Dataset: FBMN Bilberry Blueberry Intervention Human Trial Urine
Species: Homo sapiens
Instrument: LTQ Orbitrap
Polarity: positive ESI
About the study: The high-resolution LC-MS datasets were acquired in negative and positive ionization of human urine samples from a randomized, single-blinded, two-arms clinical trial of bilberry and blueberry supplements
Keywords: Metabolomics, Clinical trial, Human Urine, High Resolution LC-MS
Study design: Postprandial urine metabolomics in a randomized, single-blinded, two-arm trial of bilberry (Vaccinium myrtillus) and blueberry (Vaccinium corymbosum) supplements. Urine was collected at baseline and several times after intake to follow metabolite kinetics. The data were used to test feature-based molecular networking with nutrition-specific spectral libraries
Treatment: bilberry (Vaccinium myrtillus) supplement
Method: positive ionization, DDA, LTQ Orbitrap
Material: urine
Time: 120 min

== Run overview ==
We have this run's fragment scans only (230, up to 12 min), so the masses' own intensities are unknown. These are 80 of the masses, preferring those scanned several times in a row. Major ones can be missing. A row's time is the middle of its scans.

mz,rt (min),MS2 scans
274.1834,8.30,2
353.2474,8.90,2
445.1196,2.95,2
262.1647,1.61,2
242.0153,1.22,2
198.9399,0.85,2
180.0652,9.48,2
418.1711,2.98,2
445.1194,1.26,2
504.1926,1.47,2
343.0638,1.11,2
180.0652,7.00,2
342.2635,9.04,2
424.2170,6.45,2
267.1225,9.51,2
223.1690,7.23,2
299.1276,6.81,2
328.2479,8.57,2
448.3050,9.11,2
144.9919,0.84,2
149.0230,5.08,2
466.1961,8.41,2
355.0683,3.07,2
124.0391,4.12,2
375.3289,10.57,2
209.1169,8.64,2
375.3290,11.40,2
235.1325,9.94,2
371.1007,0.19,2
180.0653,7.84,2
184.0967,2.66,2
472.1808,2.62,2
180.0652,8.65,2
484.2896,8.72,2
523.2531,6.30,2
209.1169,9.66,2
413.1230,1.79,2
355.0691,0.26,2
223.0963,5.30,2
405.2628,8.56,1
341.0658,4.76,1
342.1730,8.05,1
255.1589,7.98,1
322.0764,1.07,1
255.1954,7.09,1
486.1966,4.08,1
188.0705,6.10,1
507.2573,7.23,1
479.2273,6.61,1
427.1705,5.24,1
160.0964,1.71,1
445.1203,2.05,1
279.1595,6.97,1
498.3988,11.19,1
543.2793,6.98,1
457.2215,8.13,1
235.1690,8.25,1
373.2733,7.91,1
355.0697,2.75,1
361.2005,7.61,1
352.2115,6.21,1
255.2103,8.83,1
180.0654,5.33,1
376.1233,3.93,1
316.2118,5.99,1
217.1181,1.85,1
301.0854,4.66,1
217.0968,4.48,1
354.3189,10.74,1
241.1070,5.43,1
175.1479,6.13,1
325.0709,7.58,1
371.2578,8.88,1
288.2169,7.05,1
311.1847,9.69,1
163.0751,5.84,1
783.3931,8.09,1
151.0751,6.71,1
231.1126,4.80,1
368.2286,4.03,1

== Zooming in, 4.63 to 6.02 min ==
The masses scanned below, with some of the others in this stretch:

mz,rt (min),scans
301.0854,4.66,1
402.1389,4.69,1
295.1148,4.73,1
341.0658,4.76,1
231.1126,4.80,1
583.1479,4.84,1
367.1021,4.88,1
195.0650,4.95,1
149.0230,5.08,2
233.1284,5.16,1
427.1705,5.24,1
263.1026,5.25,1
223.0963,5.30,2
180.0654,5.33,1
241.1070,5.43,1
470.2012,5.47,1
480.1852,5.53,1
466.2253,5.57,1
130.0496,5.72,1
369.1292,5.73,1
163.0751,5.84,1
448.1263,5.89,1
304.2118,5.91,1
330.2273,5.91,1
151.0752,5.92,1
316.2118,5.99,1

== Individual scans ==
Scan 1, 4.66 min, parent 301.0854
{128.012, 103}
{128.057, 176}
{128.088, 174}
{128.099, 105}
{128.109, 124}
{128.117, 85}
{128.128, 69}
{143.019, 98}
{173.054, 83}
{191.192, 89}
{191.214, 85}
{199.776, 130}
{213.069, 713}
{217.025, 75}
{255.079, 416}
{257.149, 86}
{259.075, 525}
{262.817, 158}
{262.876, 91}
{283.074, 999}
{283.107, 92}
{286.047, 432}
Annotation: Tentative composition C20H13O3+. A better scan would help confirm this.
Peaks: 213.069 = C17H9+; 255.079 = C19H11O+; 259.075 = C18H11O2+; 283.074 = C20H11O2+

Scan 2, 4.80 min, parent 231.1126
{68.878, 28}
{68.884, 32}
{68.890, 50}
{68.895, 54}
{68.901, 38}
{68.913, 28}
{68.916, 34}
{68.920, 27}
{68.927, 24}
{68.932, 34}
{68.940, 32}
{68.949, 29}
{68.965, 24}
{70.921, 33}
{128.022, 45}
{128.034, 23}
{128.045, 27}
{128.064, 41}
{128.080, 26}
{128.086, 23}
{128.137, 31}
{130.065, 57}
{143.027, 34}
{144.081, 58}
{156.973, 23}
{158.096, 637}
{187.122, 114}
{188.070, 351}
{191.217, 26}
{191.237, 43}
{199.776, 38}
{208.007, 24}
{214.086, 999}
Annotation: [M+H]+ of C13H14N2O2; best candidate, uncertain: Tetrahydroharman-3-carboxylic acid, CC1NC(C(=O)O)Cc2c1[nH]c1ccccc21.
Chance of each structure for C13H14N2O2 [M+H]+: Tetrahydroharman-3-carboxylic acid, CC1NC(C(=O)O)Cc2c1[nH]c1ccccc21, p=0.57; CC1c2c([nH]c3ccccc23)CNC1C(=O)O, p=0.13; none of these, p=0.30
Peaks: 130.065 = C9H8N+; 144.081 = C10H10N+; 158.096 = C11H12N+; 187.122 = C12H15N2+; 188.070 = C11H10NO2+; 214.086 = C13H12NO2+

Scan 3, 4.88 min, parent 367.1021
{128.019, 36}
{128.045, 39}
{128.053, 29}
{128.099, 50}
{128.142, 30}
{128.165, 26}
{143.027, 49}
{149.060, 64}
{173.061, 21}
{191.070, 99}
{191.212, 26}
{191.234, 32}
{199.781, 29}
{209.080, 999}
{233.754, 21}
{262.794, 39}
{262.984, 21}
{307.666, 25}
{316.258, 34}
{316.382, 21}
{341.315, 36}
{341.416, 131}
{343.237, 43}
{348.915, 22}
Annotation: Tentative composition C17H19O9+.
Peaks: 149.060 = C9H9O2+; 191.070 = C11H11O3+; 209.080 = C11H13O4+

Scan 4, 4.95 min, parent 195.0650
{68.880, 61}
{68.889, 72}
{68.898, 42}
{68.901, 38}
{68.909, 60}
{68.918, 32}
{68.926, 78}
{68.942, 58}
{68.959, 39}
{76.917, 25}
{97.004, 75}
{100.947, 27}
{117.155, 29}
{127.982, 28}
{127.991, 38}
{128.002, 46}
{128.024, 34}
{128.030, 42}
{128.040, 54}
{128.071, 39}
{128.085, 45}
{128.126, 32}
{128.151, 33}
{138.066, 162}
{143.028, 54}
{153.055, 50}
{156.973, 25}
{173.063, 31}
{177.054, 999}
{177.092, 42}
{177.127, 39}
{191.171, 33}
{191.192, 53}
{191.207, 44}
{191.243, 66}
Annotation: Composition C10H11O4+; not identified further.
Peaks: 153.055 = C8H9O3+; 177.054 = C10H9O3+

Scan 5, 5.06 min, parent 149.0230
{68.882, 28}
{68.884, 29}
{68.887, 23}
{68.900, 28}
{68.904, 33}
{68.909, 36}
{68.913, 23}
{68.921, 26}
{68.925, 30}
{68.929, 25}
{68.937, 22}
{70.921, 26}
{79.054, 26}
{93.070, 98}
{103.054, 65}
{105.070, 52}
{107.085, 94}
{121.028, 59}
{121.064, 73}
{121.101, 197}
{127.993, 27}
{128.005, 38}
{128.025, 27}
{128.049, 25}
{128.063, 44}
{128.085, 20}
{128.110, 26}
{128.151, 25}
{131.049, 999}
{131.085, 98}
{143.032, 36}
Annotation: Tentative composition C8H5O3+. This spectrum alone may not be enough to confirm it. Much of the strong signal is not assigned to this ion.

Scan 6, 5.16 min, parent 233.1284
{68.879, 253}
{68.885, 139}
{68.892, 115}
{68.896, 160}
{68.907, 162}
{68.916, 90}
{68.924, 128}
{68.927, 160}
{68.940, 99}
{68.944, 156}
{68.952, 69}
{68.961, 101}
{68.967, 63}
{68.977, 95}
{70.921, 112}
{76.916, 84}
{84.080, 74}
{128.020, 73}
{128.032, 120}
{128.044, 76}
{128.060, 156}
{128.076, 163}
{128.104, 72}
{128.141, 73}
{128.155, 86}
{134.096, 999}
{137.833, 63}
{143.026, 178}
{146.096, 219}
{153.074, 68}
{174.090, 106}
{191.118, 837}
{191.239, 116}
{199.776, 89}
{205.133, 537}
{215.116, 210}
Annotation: Composition C13H17N2O2+; not identified further.
Peaks: 84.080 = C5H10N+; 134.096 = C9H12N+; 146.096 = C10H12N+; 174.090 = C11H12NO+; 191.118 = C11H15N2O+; 205.133 = C12H17N2O+

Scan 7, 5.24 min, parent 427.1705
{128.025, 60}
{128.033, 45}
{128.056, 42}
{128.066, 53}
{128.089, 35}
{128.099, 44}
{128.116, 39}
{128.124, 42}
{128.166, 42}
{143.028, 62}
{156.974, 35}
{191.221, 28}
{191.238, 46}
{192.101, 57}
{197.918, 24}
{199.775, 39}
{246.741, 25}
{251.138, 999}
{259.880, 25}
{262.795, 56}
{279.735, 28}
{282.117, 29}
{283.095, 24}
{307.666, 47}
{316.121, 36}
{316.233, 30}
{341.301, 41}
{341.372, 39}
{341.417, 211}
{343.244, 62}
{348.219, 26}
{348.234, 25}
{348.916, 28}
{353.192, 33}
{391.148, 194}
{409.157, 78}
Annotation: Tentative composition C19H27N2O9+.
Peaks: 128.033 = C5H6NO3+; 192.101 = C11H14NO2+; 251.138 = C13H19N2O3+; 391.148 = C19H23N2O7+

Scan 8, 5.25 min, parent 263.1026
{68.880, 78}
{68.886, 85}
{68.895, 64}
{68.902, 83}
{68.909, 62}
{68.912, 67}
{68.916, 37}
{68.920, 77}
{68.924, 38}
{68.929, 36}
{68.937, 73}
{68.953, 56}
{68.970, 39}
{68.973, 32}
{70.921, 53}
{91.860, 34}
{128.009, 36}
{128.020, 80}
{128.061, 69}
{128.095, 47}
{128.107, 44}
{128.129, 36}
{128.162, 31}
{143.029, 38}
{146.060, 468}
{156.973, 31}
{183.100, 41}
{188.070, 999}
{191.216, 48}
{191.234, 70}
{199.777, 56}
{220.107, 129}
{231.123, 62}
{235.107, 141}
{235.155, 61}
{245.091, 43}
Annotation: Likely formula C13H14N2O4 ([M+H]+, ion C13H15N2O4+).
Chance of each structure for C13H14N2O4 [M+H]+: Konbamidin, O=C(O)CNC(Cc1c[nH]c2ccccc12)C(=O)O, p=0.21; none of these, p=0.79
Peaks: 146.060 = C9H8NO+; 188.070 = C11H10NO2+; 235.107 = C12H15N2O3+; 245.091 = C13H13N2O3+

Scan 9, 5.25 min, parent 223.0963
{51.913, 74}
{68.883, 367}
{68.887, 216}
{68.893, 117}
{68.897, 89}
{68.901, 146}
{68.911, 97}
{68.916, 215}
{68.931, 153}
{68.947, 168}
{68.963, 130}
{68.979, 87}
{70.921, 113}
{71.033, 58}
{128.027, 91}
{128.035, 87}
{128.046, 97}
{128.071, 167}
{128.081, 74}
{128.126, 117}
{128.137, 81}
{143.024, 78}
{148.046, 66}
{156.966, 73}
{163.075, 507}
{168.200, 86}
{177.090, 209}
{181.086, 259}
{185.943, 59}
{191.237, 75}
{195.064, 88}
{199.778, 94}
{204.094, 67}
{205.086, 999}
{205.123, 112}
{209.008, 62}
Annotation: Composition C12H15O4+; not identified further. Much of the strong signal is not assigned to this ion.

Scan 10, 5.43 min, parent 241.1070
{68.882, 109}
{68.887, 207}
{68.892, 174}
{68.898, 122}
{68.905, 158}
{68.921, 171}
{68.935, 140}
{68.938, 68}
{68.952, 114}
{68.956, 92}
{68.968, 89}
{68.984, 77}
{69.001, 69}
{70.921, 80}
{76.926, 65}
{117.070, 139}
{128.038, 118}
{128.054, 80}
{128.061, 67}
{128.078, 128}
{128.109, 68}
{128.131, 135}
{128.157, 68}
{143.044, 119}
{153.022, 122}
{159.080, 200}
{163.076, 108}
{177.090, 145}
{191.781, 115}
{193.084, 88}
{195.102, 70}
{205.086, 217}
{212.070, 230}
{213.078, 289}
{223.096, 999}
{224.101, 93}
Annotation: Composition C12H17O5+; not identified further. Much of the strong signal is not assigned to this ion.

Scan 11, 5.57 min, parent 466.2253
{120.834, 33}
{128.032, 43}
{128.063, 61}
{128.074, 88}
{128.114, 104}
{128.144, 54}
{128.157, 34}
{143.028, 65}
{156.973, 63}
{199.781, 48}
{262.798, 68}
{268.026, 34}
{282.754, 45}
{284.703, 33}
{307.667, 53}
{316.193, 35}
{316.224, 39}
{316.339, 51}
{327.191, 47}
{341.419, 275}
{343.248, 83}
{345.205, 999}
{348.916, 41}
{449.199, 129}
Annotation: Tentative composition C24H36NO6S+.
Peaks: 128.144 = C8H18N+; 345.205 = C21H29O4+; 449.199 = C24H33O6S+

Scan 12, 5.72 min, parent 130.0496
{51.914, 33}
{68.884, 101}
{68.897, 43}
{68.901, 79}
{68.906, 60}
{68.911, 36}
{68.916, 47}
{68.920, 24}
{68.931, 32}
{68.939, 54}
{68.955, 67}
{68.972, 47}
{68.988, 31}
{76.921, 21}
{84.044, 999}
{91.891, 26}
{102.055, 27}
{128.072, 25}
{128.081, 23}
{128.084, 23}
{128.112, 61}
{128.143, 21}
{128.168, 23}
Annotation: Composition C5H8NO3+; not identified further.
Peaks: 84.044 = C4H6NO+

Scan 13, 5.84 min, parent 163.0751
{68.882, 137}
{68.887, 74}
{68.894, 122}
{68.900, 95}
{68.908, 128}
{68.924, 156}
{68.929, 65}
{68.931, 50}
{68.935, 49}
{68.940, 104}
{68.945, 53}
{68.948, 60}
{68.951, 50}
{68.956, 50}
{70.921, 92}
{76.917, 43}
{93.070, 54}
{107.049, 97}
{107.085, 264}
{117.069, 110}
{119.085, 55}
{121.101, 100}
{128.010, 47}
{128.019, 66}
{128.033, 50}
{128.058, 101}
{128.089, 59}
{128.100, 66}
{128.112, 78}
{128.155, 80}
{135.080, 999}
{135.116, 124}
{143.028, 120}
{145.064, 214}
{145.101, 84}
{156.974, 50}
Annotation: Composition C10H11O2+; not identified further.
Peaks: 93.070 = C7H9+; 107.049 = C7H7O+; 107.085 = C8H11+; 117.069 = C9H9+; 119.085 = C9H11+; 135.080 = C9H11O+; 145.064 = C10H9O+

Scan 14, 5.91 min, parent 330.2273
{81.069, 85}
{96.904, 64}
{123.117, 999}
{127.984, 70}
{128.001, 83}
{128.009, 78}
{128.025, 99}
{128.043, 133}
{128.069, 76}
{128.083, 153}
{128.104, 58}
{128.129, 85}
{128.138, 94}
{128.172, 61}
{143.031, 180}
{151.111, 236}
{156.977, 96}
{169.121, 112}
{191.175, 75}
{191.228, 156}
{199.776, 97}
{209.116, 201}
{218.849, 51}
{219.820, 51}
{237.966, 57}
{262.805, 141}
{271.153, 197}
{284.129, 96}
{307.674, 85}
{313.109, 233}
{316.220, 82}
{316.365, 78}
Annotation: Composition C17H32NO5+; not identified further.
Peaks: 81.069 = C6H9+; 123.117 = C9H15+; 151.111 = C10H15O+; 169.121 = C10H17O2+; 271.153 = C14H23O5+

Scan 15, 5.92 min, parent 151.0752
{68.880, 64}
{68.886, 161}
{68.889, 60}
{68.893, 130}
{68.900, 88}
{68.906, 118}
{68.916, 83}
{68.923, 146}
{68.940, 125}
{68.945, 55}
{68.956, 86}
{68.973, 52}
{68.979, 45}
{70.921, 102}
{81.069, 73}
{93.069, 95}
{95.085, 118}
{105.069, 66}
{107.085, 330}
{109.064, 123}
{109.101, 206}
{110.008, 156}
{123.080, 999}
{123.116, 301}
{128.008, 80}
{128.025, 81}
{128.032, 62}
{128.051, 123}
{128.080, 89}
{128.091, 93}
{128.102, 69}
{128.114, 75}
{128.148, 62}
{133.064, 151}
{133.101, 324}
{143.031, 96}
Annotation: Composition C9H11O2+; not identified further. A better scan would help confirm this. Much of the strong signal is not assigned to this ion.

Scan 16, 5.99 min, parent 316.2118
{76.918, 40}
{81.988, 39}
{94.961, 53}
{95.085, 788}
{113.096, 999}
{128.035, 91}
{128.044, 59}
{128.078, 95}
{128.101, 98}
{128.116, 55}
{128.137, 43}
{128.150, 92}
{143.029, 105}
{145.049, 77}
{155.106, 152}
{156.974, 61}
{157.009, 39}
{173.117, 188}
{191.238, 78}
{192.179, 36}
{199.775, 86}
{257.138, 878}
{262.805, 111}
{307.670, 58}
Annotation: Composition C16H30NO5+; not identified further.
Peaks: 95.085 = C7H11+; 113.096 = C7H13O+; 145.049 = C6H9O4+; 155.106 = C9H15O2+; 173.117 = C9H17O3+; 257.138 = C13H21O5+

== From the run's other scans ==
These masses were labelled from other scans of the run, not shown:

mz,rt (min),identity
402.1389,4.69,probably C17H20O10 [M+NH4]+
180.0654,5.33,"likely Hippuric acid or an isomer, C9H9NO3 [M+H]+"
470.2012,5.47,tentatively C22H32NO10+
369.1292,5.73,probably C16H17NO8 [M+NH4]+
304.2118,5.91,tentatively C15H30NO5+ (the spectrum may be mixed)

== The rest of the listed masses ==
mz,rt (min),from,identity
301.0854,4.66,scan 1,tentatively C20H13O3+
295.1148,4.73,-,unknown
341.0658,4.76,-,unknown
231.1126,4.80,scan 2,"tentatively Tetrahydroharman-3-carboxylic acid, C13H14N2O2 [M+H]+"
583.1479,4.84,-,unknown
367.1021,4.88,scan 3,tentatively C17H19O9+
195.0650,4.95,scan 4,C10H11O4+
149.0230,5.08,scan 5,tentatively C8H5O3+ (the spectrum may be mixed)
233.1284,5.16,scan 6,C13H17N2O2+
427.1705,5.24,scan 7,tentatively C19H27N2O9+
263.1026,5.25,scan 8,probably C13H14N2O4 [M+H]+
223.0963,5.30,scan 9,probably C12H15O4+ (the spectrum may be mixed)
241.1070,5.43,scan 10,probably C12H17O5+ (the spectrum may be mixed)
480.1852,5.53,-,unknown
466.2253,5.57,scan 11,tentatively C24H36NO6S+
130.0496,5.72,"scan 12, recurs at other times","C5H8NO3+ (perhaps background, or a peak's tail)"
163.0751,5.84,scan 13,C10H11O2+
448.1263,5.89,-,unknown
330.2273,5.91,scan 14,C17H32NO5+
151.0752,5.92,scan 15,probably C9H11O2+ (the spectrum may be mixed)
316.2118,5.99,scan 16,C16H30NO5+